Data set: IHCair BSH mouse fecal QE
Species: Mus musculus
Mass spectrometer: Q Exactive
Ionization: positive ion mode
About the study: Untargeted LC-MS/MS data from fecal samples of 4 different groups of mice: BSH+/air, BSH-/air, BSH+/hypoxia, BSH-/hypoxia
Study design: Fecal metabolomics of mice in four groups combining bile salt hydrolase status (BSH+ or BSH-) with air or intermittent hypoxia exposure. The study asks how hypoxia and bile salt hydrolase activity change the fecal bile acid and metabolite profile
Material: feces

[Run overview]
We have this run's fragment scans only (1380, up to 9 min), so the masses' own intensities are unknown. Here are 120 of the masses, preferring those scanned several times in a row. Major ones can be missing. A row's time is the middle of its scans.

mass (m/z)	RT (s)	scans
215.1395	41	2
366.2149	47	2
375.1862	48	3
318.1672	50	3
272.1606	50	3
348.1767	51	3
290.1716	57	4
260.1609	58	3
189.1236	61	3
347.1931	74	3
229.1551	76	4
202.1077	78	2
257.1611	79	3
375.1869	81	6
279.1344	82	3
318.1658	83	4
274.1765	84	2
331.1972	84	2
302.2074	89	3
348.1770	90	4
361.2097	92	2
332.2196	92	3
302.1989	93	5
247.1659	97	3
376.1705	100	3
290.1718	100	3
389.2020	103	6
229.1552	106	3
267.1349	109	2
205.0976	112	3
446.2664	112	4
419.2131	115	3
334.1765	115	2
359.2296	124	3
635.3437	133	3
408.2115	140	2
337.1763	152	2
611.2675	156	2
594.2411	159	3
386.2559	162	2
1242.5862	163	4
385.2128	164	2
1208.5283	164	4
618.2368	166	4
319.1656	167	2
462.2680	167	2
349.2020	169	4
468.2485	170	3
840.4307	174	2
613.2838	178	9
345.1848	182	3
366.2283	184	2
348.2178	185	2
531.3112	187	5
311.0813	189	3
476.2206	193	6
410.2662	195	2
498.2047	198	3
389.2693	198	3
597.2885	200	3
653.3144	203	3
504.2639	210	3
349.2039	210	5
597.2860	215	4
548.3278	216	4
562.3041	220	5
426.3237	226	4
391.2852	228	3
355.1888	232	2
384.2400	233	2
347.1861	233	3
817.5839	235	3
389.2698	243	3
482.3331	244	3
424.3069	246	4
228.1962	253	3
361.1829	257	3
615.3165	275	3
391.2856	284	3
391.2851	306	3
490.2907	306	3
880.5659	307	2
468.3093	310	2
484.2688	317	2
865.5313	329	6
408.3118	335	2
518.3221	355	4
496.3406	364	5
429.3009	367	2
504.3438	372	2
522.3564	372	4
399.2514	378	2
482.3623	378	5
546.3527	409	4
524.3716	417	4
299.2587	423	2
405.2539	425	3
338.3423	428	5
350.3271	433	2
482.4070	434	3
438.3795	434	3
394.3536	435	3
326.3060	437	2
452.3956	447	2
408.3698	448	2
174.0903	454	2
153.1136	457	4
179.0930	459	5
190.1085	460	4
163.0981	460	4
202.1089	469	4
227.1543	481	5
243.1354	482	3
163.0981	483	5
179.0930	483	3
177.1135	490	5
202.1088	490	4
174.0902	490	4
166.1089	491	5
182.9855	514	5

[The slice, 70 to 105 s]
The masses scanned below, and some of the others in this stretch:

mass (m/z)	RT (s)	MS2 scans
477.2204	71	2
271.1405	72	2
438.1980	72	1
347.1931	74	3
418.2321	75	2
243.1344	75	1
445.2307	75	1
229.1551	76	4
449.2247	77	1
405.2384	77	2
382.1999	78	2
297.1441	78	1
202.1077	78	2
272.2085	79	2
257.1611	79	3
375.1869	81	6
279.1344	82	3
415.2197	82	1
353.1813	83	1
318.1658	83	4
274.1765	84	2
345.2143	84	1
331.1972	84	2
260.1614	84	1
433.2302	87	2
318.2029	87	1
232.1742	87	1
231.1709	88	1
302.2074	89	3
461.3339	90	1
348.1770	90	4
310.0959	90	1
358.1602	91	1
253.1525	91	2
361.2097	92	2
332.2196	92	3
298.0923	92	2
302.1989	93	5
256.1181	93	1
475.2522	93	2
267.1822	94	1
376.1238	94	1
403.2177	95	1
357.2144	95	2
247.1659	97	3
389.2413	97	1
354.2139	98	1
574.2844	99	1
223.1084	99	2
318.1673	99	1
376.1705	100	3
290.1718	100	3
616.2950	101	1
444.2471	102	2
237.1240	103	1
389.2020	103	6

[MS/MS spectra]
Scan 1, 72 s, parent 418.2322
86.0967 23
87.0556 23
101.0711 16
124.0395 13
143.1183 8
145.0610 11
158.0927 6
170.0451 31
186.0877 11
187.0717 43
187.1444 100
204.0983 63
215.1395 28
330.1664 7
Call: Likely formula C17H31N5O7 ([M+H]+, ion C17H32N5O7+). Confidence 0.97.
Peak formulas, by exact mass:
- m/z 330.1664 C14H24N3O6+ loss of C3H8N2O
- m/z 215.1395 C10H19N2O3+
- m/z 204.0983 C7H14N3O4+
- m/z 187.1444 C9H19N2O2+
- m/z 187.0717 C7H11N2O4+
- m/z 186.0877 C7H12N3O3+
- m/z 170.0451 C7H8NO4+
- m/z 158.0927 C6H12N3O2+
- m/z 145.0610 C5H9N2O3+
- m/z 143.1183 C7H15N2O+
- m/z 124.0395 C6H6NO2+
- m/z 101.0711 C4H9N2O+
- m/z 87.0556 C3H7N2O+
- m/z 86.0967 C5H12N+
Chance of each structure for C17H31N5O7 [M+H]+:
- 0.10 CC(C)CC(NC(=O)C(N)C(C)O)C(=O)NC(CC(N)=O)C(=O)NC(C)C(=O)O (in silico)
- 0.04 CCC(C)C(NC(=O)C(N)C(C)O)C(=O)NC(CC(N)=O)C(=O)NC(C)C(=O)O (in silico)
- 0.86 something else

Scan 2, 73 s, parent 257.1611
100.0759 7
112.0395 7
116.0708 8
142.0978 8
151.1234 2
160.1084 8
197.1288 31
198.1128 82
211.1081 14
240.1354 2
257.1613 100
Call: Likely formula C11H20N4O3 ([M+H]+, ion C11H21N4O3+). Confidence 0.99.
Peak formulas, by exact mass:
- m/z 257.1613 precursor
- m/z 211.1081 C10H15N2O3+ loss of CH6N2
- m/z 198.1128 C10H16NO3+ loss of CH5N3
- m/z 197.1288 C10H17N2O2+ loss of CH4N2O
- m/z 160.1084 C6H14N3O2+ loss of C5H7NO
- m/z 142.0978 C6H12N3O+
- m/z 116.0708 C5H10NO2+
- m/z 112.0395 C5H6NO2+
- m/z 100.0759 C5H10NO+
Chance of each structure for C11H20N4O3 [M+H]+:
- 0.15 NC(N)=NCCCCC(=O)N1CCCC1C(=O)O (in silico)
- 0.85 something else

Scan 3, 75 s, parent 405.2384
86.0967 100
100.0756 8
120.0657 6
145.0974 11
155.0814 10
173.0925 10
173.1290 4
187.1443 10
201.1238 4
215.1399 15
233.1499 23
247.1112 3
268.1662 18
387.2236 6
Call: Low-mass fragments fit 173.0925 C7H13N2O3+, 145.0974 C6H13N2O2+, 120.0657 C4H10NO3+, 86.0967 C5H12N+. Commonly read as 86.0967 (leucine or isoleucine immonium), though other structures fit. Ranked ion formulas (unconfirmed): C22H33N2O5+, score 0.30.

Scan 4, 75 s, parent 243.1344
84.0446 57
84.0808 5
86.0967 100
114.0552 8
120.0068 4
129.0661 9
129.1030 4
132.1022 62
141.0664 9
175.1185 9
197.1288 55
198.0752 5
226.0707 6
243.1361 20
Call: The ion is C11H19N2O4+. Confidence 1.00. Likely class: Carboxylic acids and derivatives.
Peak formulas, by exact mass:
- m/z 243.1361 precursor
- m/z 197.1288 C10H17N2O2+ loss of CH2O2
- m/z 141.0664 C6H9N2O2+
- m/z 132.1022 C6H14NO2+
- m/z 129.0661 C5H9N2O2+
- m/z 114.0552 C5H8NO2+
- m/z 86.0967 C5H12N+
- m/z 84.0808 C5H10N+
- m/z 84.0446 C4H6NO+

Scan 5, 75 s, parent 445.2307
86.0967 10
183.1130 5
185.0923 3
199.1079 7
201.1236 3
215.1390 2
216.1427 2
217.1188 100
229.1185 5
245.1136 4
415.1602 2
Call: Likely formula C19H32N4O8 ([M+H]+, ion C19H33N4O8+). Confidence 0.95.
Peak formulas, by exact mass:
- m/z 229.1185 C10H17N2O4+
- m/z 217.1188 C9H17N2O4+
- m/z 199.1079 C9H15N2O3+
- m/z 183.1130 C9H15N2O2+
- m/z 86.0967 C5H12N+
Chance of each structure for C19H32N4O8 [M+H]+:
- 0.07 CCC(C)C(NC(=O)C(N)CC(=O)O)C(=O)N1CCCC1C(=O)NC(C(=O)O)C(C)O (in silico)
- 0.05 CC(C)CC(NC(=O)C(N)CC(=O)O)C(=O)N1CCCC1C(=O)NC(C(=O)O)C(C)O (in silico)
- 0.03 CC(C)C(NC(=O)C(N)CCC(=O)O)C(=O)N1CCCC1C(=O)NC(C(=O)O)C(C)O (in silico)
- 0.85 something else

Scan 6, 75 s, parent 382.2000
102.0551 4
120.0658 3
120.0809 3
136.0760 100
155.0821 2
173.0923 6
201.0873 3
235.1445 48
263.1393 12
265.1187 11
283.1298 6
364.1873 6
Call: Likely formula C18H27N3O6 ([M+H]+, ion C18H28N3O6+). Confidence 0.98.
Peak formulas, by exact mass:
- m/z 364.1873 C18H26N3O5+ loss of H2O
- m/z 283.1298 C13H19N2O5+ loss of C5H9NO
- m/z 265.1187 C13H17N2O4+
- m/z 263.1393 C14H19N2O3+
- m/z 235.1445 C13H19N2O2+
- m/z 173.0923 C7H13N2O3+
- m/z 136.0760 C8H10NO+

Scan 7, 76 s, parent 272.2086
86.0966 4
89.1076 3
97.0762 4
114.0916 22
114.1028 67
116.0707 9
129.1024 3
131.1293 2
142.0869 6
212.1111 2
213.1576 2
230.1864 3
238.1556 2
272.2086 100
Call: Likely formula C12H25N5O2 ([M+H]+, ion C12H26N5O2+). Confidence 0.95.
Peak formulas, by exact mass:
- m/z 272.2086 precursor
- m/z 142.0869 C7H12NO2+
- m/z 129.1024 C6H13N2O+
- m/z 116.0707 C5H10NO2+
- m/z 114.1028 C5H12N3+
- m/z 114.0916 C6H12NO+
- m/z 97.0762 C5H9N2+
- m/z 89.1076 C4H13N2+
- m/z 86.0966 C5H12N+
Chance of each structure for C12H25N5O2 [M+H]+:
- 0.20 CC(=O)NC(C(=O)NCCCCNC(=N)N)C(C)C (in silico)
- 0.03 CCC(C)C(NC=O)C(=O)NCCCCNC(=N)N (in silico)
- 0.77 something else

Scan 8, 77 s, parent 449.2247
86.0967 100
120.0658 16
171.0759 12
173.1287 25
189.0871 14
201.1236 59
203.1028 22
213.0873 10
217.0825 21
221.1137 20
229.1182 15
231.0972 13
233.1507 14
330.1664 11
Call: Ranked ion formulas (unconfirmed): C18H33N4O9+, score 0.53. The first would be C18H32N4O9 as [M+H]+. Under C18H33N4O9+: peaks explained: 330.1664 C14H24N3O6+, 233.1507 C10H21N2O4+, 231.0972 C9H15N2O5+, 229.1182 C10H17N2O4+, 221.1137 C8H17N2O5+, 217.0825 C8H13N2O5+, 213.0873 C9H13N2O4+, 203.1028 C8H15N2O4+, 201.1236 C9H17N2O3+, 189.0871 C7H13N2O4+, 173.1287 C8H17N2O2+, 171.0759 C7H11N2O3+, 120.0658 C4H10NO3+, 86.0967 C5H12N+.

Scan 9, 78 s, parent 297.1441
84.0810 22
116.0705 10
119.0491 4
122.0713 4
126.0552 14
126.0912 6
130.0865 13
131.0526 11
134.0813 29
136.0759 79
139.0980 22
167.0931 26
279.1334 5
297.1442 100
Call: Ion formula probably C14H21N2O5+. Confidence 0.65.
Peak formulas, by exact mass:
- m/z 297.1442 precursor
- m/z 279.1334 C14H19N2O4+ loss of H2O
- m/z 136.0759 C8H10NO+
- m/z 134.0813 C5H12NO3+
- m/z 130.0865 C6H12NO2+
- m/z 126.0912 C7H12NO+
- m/z 126.0552 C6H8NO2+
- m/z 119.0491 C8H7O+
- m/z 116.0705 C5H10NO2+
- m/z 84.0810 C5H10N+

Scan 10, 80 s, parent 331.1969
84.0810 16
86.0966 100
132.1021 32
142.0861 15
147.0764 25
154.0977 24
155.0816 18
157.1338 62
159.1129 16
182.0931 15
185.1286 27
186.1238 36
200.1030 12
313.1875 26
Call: Likely formula C14H26N4O5 ([M+H]+, ion C14H27N4O5+). Confidence 0.94.
Peak formulas, by exact mass:
- m/z 313.1875 C14H25N4O4+ loss of H2O
- m/z 200.1030 C8H14N3O3+
- m/z 186.1238 C8H16N3O2+
- m/z 185.1286 C9H17N2O2+
- m/z 182.0931 C8H12N3O2+
- m/z 159.1129 C7H15N2O2+
- m/z 157.1338 C8H17N2O+
- m/z 155.0816 C7H11N2O2+
- m/z 154.0977 C7H12N3O+
- m/z 147.0764 C5H11N2O3+
- m/z 142.0861 C7H12NO2+
- m/z 132.1021 C6H14NO2+
- m/z 86.0966 C5H12N+
- m/z 84.0810 C5H10N+

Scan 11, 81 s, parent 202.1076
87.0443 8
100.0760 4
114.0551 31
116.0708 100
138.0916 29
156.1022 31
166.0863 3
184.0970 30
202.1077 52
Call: Level 3: related to the [M+H]+ ion of 3-hydroxypentanoyl proline, CCC(O)CC(=O)N1CCCC1C(=O)O, with -CH2 (-14.0157 Da). Likely C9H15NO4, observed as [M+H]+. Most simply one CH2 fewer (demethylated form or lower homolog), position undetermined. The scaffold is a hypothesis.
Peak formulas, by exact mass:
- m/z 202.1077 precursor
- m/z 184.0970 C9H14NO3+ loss of H2O
- m/z 166.0863 C9H12NO2+ loss of 2 H2O
- m/z 156.1022 C8H14NO2+ loss of CH2O2
- m/z 138.0916 C8H12NO+ loss of CH2O2 + H2O
- m/z 116.0708 C5H10NO2+ loss of C4H6O2
- m/z 114.0551 C5H8NO2+ loss of C4H8O2
- m/z 87.0443 C4H7O2+

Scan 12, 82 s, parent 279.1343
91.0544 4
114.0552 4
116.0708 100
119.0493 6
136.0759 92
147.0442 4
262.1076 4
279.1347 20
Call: tyrosyl-proline, C14H18N2O4, [M+H]+, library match (level 2). SMILES NC(Cc1ccc(O)cc1)C(=O)N1CCCC1C(=O)O.
Peak formulas, by exact mass:
- m/z 279.1347 precursor
- m/z 262.1076 C14H16NO4+ loss of NH3
- m/z 147.0442 C9H7O2+
- m/z 136.0759 C8H10NO+ tyrosine immonium
- m/z 119.0493 C8H7O+
- m/z 116.0708 C5H10NO2+ (*N1CCCC1C(=O)O)
- m/z 114.0552 C5H8NO2+ (*N1CCCC1C(=O)O)
- m/z 91.0544 C7H7+ benzyl/tropylium

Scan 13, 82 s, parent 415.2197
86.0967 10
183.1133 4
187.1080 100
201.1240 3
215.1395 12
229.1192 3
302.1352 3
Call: Likely formula C18H30N4O7 ([M+H]+, ion C18H31N4O7+). Confidence 0.97.
Peak formulas, by exact mass:
- m/z 215.1395 C10H19N2O3+
- m/z 187.1080 C8H15N2O3+
- m/z 86.0967 C5H12N+

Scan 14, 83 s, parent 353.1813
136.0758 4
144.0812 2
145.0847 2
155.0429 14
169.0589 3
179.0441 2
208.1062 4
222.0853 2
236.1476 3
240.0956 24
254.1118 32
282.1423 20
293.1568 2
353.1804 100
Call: Likely formula C14H26N4O5 ([M+Na]+, ion C14H26N4NaO5+). Another ion of the same compound would help confirm this. Confidence 0.76.
Peak formulas, by exact mass:
- m/z 353.1804 precursor
- m/z 282.1423 C11H21N3NaO4+ loss of C3H5NO
- m/z 254.1118 C9H17N3NaO4+ loss of C5H9NO
- m/z 240.0956 C8H15N3NaO4+
- m/z 222.0853 C8H13N3NaO3+
- m/z 208.1062 C8H15N3NaO2+
- m/z 169.0589 C5H10N2NaO3+
- m/z 155.0429 C4H8N2NaO3+
- m/z 144.0812 C10H10N+
- m/z 136.0758 C8H10NO+

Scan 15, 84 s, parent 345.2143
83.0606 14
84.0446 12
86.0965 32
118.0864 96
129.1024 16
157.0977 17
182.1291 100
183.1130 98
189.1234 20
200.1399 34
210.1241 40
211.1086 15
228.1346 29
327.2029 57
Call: Ion formula probably C15H29N4O5+. Confidence 0.77.
Peak formulas, by exact mass:
- m/z 327.2029 C15H27N4O4+ loss of H2O
- m/z 228.1346 C10H18N3O3+
- m/z 211.1086 C10H15N2O3+
- m/z 210.1241 C10H16N3O2+
- m/z 200.1399 C9H18N3O2+
- m/z 189.1234 C8H17N2O3+
- m/z 183.1130 C9H15N2O2+
- m/z 182.1291 C9H16N3O+
- m/z 157.0977 C7H13N2O2+
- m/z 129.1024 C6H13N2O+
- m/z 118.0864 C5H12NO2+
- m/z 86.0965 C5H12N+
- m/z 84.0446 C4H6NO+
- m/z 83.0606 C4H7N2+

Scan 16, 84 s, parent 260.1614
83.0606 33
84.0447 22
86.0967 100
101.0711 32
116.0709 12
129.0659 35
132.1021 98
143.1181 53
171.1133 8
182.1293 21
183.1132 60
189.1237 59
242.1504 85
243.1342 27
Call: Likely formula C11H21N3O4 ([M+H]+, ion C11H22N3O4+). Confidence 0.95.
Peak formulas, by exact mass:
- m/z 243.1342 C11H19N2O4+ loss of NH3
- m/z 242.1504 C11H20N3O3+ loss of H2O
- m/z 189.1237 C8H17N2O3+ loss of C3H5NO
- m/z 183.1132 C9H15N2O2+ loss of C2H7NO2
- m/z 182.1293 C9H16N3O+ loss of C2H6O3
- m/z 171.1133 C8H15N2O2+ loss of C3H7NO2
- m/z 143.1181 C7H15N2O+
- m/z 132.1021 C6H14NO2+
- m/z 129.0659 C5H9N2O2+
- m/z 116.0709 C5H10NO2+
- m/z 101.0711 C4H9N2O+
- m/z 86.0967 C5H12N+
- m/z 84.0447 C4H6NO+
- m/z 83.0606 C4H7N2+
Chance of each structure for C11H21N3O4 [M+H]+:
- 0.13 Gln-Ile, CCC(C)C(NC(=O)C(N)CCC(N)=O)C(=O)O
- 0.04 Gln-Leu, CC(C)CC(NC(=O)C(N)CCC(N)=O)C(=O)O
- 0.83 something else

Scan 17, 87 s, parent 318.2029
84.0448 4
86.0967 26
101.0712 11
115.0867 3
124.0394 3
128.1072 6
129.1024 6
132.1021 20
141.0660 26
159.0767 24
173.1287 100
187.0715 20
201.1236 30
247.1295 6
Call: Likely formula C14H27N3O5 ([M+H]+, ion C14H28N3O5+). Confidence 0.97. Likely class: Polypeptides.
Peak formulas, by exact mass:
- m/z 247.1295 C10H19N2O5+ loss of C4H9N
- m/z 201.1236 C9H17N2O3+
- m/z 187.0715 C7H11N2O4+
- m/z 173.1287 C8H17N2O2+
- m/z 159.0767 C6H11N2O3+
- m/z 141.0660 C6H9N2O2+
- m/z 132.1021 C6H14NO2+
- m/z 129.1024 C6H13N2O+
- m/z 128.1072 C7H14NO+
- m/z 101.0712 C4H9N2O+
- m/z 86.0967 C5H12N+
- m/z 84.0448 C4H6NO+
Chance of each structure for C14H27N3O5 [M+H]+:
- 0.15 Thr-Val-Val, CC(C)C(NC(=O)C(NC(=O)C(N)C(C)O)C(C)C)C(=O)O
- 0.03 Ser-Leu-Val, CC(C)CC(NC(=O)C(N)CO)C(=O)NC(C(=O)O)C(C)C
- 0.82 something else

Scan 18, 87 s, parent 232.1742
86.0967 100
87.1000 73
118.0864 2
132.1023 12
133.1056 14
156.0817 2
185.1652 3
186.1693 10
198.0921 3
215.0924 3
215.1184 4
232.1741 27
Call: Likely formula C11H22N2O3 ([M+H]+, ion C11H23N2O3+). What was isolated is the M+1 isotope of that ion. Confidence 0.85.

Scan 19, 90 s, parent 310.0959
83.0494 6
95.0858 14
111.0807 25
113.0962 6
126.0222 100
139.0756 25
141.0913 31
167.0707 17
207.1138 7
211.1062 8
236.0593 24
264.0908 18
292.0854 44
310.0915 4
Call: Precursor loses H2O to 292.0854, CH2O2 to 264.0908. Ranked ion formulas (unconfirmed): C11H20NO7S+, score 0.72; C14H17ClN3O3+, score 0.24. The first would be C11H19NO7S as [M+H]+. Under C11H20NO7S+: assigned product ions: 292.0854 C11H18NO6S+, 264.0908 C10H18NO5S+, 236.0593 C8H14NO5S+, 167.0707 C9H11O3+, 141.0913 C8H13O2+, 139.0756 C8H11O2+, 126.0222 C2H8NO3S+, 113.0962 C7H13O+, 111.0807 C7H11O+, 95.0858 C7H11+, 83.0494 C5H7O+.

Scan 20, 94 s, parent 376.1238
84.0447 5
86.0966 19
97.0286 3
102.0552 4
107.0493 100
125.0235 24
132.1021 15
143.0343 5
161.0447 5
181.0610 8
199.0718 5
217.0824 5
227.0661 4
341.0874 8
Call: Low-mass fragments fit 143.0343 C6H7O4+, 132.1021 C6H14NO2+, 125.0235 C6H5O3+, 107.0493 C7H7O+, 86.0966 C5H12N+, 84.0447 C4H6NO+. Commonly read as 86.0966 (leucine or isoleucine immonium), though other structures fit.

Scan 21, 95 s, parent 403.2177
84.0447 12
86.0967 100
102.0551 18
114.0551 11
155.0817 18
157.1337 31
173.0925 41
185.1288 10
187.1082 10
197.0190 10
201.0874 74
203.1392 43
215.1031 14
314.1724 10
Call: Likely formula C17H30N4O7 ([M+H]+, ion C17H31N4O7+). Confidence 0.89.
Peak formulas, by exact mass:
- m/z 314.1724 C14H24N3O5+ loss of C3H7NO2
- m/z 215.1031 C9H15N2O4+
- m/z 203.1392 C9H19N2O3+
- m/z 201.0874 C8H13N2O4+
- m/z 197.0190 C7H5N2O5+
- m/z 187.1082 C8H15N2O3+
- m/z 185.1288 C9H17N2O2+
- m/z 173.0925 C7H13N2O3+
- m/z 157.1337 C8H17N2O+
- m/z 155.0817 C7H11N2O2+
- m/z 114.0551 C5H8NO2+
- m/z 102.0551 C4H8NO2+
- m/z 86.0967 C5H12N+
- m/z 84.0447 C4H6NO+

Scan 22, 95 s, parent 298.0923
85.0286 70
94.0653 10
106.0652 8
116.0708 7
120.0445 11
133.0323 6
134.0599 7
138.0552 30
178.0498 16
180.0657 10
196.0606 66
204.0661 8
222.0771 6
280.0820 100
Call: Likely formula C13H15NO7 ([M+H]+, ion C13H16NO7+). Confidence 0.78.
Peak formulas, by exact mass:
- m/z 280.0820 C13H14NO6+ loss of H2O
- m/z 222.0771 C11H12NO4+ loss of C2H4O3
- m/z 204.0661 C11H10NO3+ loss of C2H6O4
- m/z 196.0606 C9H10NO4+
- m/z 180.0657 C9H10NO3+
- m/z 178.0498 C9H8NO3+
- m/z 138.0552 C7H8NO2+
- m/z 134.0599 C8H8NO+
- m/z 120.0445 C7H6NO+
- m/z 116.0708 C5H10NO2+
- m/z 106.0652 C7H8N+
- m/z 94.0653 C6H8N+
- m/z 85.0286 C4H5O2+

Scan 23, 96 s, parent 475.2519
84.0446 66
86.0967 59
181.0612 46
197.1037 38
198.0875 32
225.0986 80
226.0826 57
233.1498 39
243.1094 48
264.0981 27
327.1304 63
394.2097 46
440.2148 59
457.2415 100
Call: Likely formula C19H34N6O8 ([M+H]+, ion C19H35N6O8+). Confidence 1.00.
Peak formulas, by exact mass:
- m/z 457.2415 C19H33N6O7+ loss of H2O
- m/z 440.2148 C19H30N5O7+ loss of H2O + NH3
- m/z 394.2097 C18H28N5O5+
- m/z 327.1304 C13H19N4O6+
- m/z 243.1094 C9H15N4O4+
- m/z 233.1498 C10H21N2O4+
- m/z 226.0826 C9H12N3O4+
- m/z 225.0986 C9H13N4O3+
- m/z 198.0875 C8H12N3O3+
- m/z 197.1037 C8H13N4O2+
- m/z 181.0612 C8H9N2O3+
- m/z 86.0967 C5H12N+
- m/z 84.0446 C4H6NO+

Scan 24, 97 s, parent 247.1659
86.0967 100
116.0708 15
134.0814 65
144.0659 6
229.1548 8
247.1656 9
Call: Likely formula C11H22N2O4 ([M+H]+, ion C11H23N2O4+). Confidence 1.00.
Peak formulas, by exact mass:
- m/z 247.1656 precursor
- m/z 229.1548 C11H21N2O3+ loss of H2O
- m/z 144.0659 C6H10NO3+
- m/z 134.0814 C5H12NO3+
- m/z 116.0708 C5H10NO2+
- m/z 86.0967 C5H12N+
Chance of each structure for C11H22N2O4 [M+H]+:
- 0.10 CCC(C)C(N)C(=O)NC(C(=O)OC)C(C)O (in silico)
- 0.90 something else

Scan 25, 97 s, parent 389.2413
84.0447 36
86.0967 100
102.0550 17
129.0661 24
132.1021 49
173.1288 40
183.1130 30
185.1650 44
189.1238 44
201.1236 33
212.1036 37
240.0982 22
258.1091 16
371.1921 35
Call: Low-mass fragments fit 173.1288 C8H17N2O2+, 132.1021 C6H14NO2+, 129.0661 C5H9N2O2+, 102.0550 C4H8NO2+, 86.0967 C5H12N+, 84.0447 C4H6NO+. Commonly read as 86.0967 (leucine or isoleucine immonium), 84.0447 (glutamate or glutamine fragment), though other structures fit.

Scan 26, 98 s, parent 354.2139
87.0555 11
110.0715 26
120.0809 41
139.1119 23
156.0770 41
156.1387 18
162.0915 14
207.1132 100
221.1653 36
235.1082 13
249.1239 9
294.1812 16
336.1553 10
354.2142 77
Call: Ion formula probably C16H28N5O4+. Confidence 0.78.
Peak formulas, by exact mass:
- m/z 354.2142 precursor
- m/z 294.1812 C15H24N3O3+ loss of CH4N2O
- m/z 249.1239 C13H17N2O3+
- m/z 235.1082 C12H15N2O3+
- m/z 221.1653 C13H21N2O+
- m/z 207.1132 C11H15N2O2+
- m/z 162.0915 C10H12NO+
- m/z 156.1387 C9H18NO+
- m/z 156.0770 C6H10N3O2+
- m/z 139.1119 C9H15O+
- m/z 120.0809 C8H10N+
- m/z 110.0715 C5H8N3+
- m/z 87.0555 C3H7N2O+

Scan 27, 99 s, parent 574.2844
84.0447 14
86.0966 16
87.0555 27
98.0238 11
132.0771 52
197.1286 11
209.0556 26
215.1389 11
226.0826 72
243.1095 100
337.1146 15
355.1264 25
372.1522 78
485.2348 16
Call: Low-mass fragments fit 98.0238 C4H4NO2+, 87.0555 C3H7N2O+, 86.0966 C5H12N+, 84.0447 C4H6NO+.

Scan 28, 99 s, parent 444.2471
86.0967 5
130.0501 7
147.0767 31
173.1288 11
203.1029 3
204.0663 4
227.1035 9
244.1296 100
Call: Likely formula C19H33N5O7 ([M+H]+, ion C19H34N5O7+). Confidence 0.97.
Peak formulas, by exact mass:
- m/z 244.1296 C10H18N3O4+
- m/z 227.1035 C10H15N2O4+
- m/z 173.1288 C8H17N2O2+
- m/z 147.0767 C5H11N2O3+
- m/z 130.0501 C5H8NO3+
- m/z 86.0967 C5H12N+
Chance of each structure for C19H33N5O7 [M+H]+:
- 0.13 CCC(C)C(NC(=O)C(N)CO)C(=O)N1CCCC1C(=O)NC(CCC(N)=O)C(=O)O (in silico)
- 0.06 CC(C)CC(NC(=O)C(N)CO)C(=O)N1CCCC1C(=O)NC(CCC(N)=O)C(=O)O (in silico)
- 0.81 something else

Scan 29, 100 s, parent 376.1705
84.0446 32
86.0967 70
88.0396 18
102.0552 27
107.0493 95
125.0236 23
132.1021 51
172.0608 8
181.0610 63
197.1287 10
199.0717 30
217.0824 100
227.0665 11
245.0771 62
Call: Likely formula C15H25N3O8 ([M+H]+, ion C15H26N3O8+). Confidence 0.98.
Peak formulas, by exact mass:
- m/z 245.0771 C9H13N2O6+
- m/z 227.0665 C9H11N2O5+
- m/z 217.0824 C8H13N2O5+
- m/z 199.0717 C8H11N2O4+
- m/z 197.1287 C10H17N2O2+
- m/z 181.0610 C8H9N2O3+
- m/z 172.0608 C7H10NO4+
- m/z 132.1021 C6H14NO2+
- m/z 125.0236 C6H5O3+
- m/z 107.0493 C7H7O+
- m/z 102.0552 C4H8NO2+
- m/z 88.0396 C3H6NO2+
- m/z 86.0967 C5H12N+
- m/z 84.0446 C4H6NO+
Chance of each structure for C15H25N3O8 [M+H]+:
- 0.10 Asp-Glu-Leu, CC(C)CC(NC(=O)C(CCC(=O)O)NC(=O)C(N)CC(=O)O)C(=O)O
- 0.07 Asp-Glu-Ile, CCC(C)C(NC(=O)C(CCC(=O)O)NC(=O)C(N)CC(=O)O)C(=O)O
- 0.04 Glu-Asp-Ile, CCC(C)C(NC(=O)C(CC(=O)O)NC(=O)C(N)CCC(=O)O)C(=O)O
- 0.79 something else

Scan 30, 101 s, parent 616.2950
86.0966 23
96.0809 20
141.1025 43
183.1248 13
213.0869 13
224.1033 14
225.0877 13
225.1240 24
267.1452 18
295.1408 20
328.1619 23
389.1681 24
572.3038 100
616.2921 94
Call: Precursor loses CO2 to 572.3038. Low-mass fragments fit 141.1025 C7H13N2O+, 96.0809 C6H10N+, 86.0966 C5H12N+. Commonly read as 86.0966 (leucine or isoleucine immonium), though other structures fit.

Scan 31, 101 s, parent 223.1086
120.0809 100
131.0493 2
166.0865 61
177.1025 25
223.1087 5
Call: Glycyl-L-phenylalanine, C11H14N2O3, [M+H]+, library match (level 2). SMILES NCC(=O)NC(Cc1ccccc1)C(=O)O.
Peak formulas, by exact mass:
- m/z 223.1087 precursor
- m/z 177.1025 C10H13N2O+ loss of CH2O2
- m/z 166.0865 C9H12NO2+ (*NC(Cc1ccccc1)C(=O)O)
- m/z 131.0493 C9H7O+ loss of C2H8N2O2
- m/z 120.0809 C8H10N+ phenylalanine immonium

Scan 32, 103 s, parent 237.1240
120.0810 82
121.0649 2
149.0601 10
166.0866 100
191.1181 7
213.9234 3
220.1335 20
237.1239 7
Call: Likely formula C12H16N2O3 ([M+H]+, ion C12H17N2O3+). Confidence 0.99. Likely class: Carboxylic acids and derivatives.
Peak formulas, by exact mass:
- m/z 237.1239 precursor
- m/z 191.1181 C11H15N2O+ loss of CH2O2
- m/z 166.0866 C9H12NO2+ loss of C3H5NO
- m/z 149.0601 C9H9O2+ loss of C3H8N2O
- m/z 120.0810 C8H10N+
Chance of each structure for C12H16N2O3 [M+H]+:
- 0.30 Ala-phe, CC(N)C(=O)NC(Cc1ccccc1)C(=O)O
- 0.70 something else

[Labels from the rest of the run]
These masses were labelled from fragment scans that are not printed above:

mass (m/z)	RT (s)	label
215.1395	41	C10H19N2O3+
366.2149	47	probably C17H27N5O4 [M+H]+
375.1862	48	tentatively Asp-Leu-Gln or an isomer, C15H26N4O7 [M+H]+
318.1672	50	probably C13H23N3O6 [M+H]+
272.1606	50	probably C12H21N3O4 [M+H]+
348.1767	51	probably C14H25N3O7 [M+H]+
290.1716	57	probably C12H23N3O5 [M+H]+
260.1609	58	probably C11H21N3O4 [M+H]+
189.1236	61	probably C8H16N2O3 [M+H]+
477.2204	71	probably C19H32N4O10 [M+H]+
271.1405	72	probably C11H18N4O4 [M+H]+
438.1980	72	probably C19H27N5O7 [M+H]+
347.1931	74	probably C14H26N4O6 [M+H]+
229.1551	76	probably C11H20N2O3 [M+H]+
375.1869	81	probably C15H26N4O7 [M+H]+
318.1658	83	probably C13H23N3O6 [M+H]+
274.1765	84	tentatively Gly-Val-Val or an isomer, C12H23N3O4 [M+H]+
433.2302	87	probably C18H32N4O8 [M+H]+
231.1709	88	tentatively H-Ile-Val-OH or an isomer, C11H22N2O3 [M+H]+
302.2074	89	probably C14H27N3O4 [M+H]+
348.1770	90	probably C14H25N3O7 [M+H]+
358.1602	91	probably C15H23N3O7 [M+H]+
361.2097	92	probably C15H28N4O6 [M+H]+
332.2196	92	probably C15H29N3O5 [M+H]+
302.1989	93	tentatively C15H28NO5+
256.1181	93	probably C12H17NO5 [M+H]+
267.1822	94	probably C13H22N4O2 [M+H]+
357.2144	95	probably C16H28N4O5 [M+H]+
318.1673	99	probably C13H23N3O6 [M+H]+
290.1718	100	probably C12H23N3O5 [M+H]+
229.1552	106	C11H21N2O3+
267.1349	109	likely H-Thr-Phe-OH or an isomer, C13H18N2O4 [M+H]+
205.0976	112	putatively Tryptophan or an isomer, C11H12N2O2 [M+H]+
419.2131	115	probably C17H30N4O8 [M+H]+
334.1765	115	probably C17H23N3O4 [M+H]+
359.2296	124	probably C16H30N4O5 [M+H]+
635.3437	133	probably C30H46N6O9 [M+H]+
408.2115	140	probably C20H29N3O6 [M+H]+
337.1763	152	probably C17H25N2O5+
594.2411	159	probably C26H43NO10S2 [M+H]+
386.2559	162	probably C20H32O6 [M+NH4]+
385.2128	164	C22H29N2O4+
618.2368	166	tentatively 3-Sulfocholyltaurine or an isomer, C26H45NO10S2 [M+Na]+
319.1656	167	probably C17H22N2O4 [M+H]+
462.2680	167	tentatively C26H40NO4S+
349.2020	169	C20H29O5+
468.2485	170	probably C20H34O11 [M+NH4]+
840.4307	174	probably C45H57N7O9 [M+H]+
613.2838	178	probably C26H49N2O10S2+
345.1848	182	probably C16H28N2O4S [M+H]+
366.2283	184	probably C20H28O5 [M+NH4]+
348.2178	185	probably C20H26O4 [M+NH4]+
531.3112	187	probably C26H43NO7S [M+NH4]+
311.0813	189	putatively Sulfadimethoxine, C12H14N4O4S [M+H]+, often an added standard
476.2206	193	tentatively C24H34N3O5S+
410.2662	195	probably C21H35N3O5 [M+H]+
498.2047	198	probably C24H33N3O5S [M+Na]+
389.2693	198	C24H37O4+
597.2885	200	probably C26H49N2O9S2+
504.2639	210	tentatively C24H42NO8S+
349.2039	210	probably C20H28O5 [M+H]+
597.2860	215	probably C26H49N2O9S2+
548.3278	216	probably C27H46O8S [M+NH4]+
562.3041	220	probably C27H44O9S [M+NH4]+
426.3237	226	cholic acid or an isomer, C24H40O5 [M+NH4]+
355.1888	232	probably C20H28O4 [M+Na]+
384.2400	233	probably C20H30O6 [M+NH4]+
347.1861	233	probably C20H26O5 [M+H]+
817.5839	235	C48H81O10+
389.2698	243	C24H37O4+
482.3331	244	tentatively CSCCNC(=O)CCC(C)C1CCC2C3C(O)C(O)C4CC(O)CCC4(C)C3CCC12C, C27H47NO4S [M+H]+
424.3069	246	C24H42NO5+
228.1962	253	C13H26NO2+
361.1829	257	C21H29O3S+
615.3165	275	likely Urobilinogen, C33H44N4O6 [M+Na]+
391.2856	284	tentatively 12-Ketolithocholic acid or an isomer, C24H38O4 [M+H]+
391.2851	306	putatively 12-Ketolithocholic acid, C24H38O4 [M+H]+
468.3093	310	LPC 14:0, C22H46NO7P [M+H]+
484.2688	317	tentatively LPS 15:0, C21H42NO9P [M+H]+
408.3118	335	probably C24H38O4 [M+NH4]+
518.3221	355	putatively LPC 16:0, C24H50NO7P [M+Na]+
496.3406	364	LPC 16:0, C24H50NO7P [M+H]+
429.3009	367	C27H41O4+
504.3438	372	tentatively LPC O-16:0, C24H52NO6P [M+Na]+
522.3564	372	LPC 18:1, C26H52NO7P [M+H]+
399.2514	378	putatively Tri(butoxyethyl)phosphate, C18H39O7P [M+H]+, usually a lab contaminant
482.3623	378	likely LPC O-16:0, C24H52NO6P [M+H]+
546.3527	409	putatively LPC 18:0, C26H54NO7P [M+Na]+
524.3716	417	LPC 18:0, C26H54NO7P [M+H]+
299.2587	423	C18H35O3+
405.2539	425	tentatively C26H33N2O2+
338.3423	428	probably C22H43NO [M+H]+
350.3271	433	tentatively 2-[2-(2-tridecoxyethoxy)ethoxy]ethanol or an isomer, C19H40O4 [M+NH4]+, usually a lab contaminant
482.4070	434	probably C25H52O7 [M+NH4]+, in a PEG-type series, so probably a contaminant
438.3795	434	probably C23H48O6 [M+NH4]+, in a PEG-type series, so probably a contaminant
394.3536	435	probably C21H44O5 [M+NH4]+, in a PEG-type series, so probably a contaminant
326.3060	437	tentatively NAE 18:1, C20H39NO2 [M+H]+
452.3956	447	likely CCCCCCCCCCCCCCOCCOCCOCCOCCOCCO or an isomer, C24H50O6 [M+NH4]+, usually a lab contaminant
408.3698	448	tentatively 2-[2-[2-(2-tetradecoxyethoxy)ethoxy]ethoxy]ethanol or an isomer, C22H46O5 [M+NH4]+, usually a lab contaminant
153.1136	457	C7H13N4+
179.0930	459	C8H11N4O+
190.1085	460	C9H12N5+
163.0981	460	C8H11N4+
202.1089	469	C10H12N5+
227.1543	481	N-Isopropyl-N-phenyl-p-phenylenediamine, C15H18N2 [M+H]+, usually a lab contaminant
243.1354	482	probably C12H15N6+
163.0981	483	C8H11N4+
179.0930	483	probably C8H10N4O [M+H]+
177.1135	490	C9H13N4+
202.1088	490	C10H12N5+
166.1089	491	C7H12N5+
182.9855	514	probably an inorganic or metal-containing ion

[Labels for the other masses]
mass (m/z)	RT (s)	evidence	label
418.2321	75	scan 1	probably C17H31N5O7 [M+H]+
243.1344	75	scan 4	C11H19N2O4+
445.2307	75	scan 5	probably C19H32N4O8 [M+H]+
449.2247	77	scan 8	no label
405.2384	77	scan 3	no label
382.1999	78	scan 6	probably C18H27N3O6 [M+H]+
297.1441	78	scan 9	tentatively C14H21N2O5+
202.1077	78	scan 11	probably C9H15NO4 [M+H]+
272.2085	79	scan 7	probably C12H25N5O2 [M+H]+
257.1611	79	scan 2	probably C11H20N4O3 [M+H]+
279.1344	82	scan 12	putatively tyrosyl-proline, C14H18N2O4 [M+H]+
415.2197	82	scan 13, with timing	probably [M+H-H2O]+ of the molecule that gives 433.2302 (C18H32N4O8)
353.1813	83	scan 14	probably C14H26N4O5 [M+Na]+
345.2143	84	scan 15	tentatively C15H29N4O5+
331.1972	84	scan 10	probably C14H26N4O5 [M+H]+
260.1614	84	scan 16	probably C11H21N3O4 [M+H]+
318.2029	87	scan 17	probably C14H27N3O5 [M+H]+
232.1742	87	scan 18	perhaps an isotope peak of C11H23N2O3+
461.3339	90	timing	probably [2M+H]+ of the molecule that gives 231.1709 (tentatively H-Ile-Val-OH or an isomer)
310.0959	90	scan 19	no label
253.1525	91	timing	probably [M+Na]+ of the molecule that gives 231.1709 (tentatively H-Ile-Val-OH or an isomer)
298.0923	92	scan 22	probably C13H15NO7 [M+H]+
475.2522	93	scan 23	probably C19H34N6O8 [M+H]+
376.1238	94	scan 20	no label
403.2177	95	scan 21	probably C17H30N4O7 [M+H]+
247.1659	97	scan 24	probably C11H22N2O4 [M+H]+
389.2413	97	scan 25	no label
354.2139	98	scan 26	tentatively C16H28N5O4+
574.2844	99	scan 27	no label
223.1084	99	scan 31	putatively Glycyl-L-phenylalanine, C11H14N2O3 [M+H]+
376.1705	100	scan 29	probably C15H25N3O8 [M+H]+
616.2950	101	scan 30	no label
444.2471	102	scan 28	probably C19H33N5O7 [M+H]+
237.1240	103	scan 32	probably C12H16N2O3 [M+H]+
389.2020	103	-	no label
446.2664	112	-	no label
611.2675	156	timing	probably [M+NH4]+ of the molecule that gives 594.2411 (C26H43NO10S2)
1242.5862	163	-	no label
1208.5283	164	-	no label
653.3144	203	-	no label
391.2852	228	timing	probably [M+H-H2O]+ of the molecule that gives 426.3237 (cholic acid or an isomer)
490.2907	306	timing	probably [M+Na]+ of the molecule that gives 468.3093 (LPC 14:0)
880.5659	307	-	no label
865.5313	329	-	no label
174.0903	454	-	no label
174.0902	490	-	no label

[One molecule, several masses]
- At 87 s, 2 masses probably come from one molecule, C18H32N4O8: 433.2302 [M+H]+ and 415.2197 [M+H-H2O]+.
- At 88 s, 3 masses probably come from one molecule, tentatively H-Ile-Val-OH or an isomer (C11H22N2O3): 231.1709 [M+H]+, 253.1525 [M+Na]+ and 461.3339 [2M+H]+.
- At 159 s, 2 masses probably come from one molecule, C26H43NO10S2: 594.2411 [M+H]+ and 611.2675 [M+NH4]+.
- At 226 s, 2 masses probably come from one molecule, cholic acid or an isomer (C24H40O5): 426.3237 [M+NH4]+ and 391.2852 [M+H-H2O]+.
- At 310 s, 2 masses probably come from one molecule, LPC 14:0 (C22H46NO7P): 468.3093 [M+H]+ and 490.2907 [M+Na]+.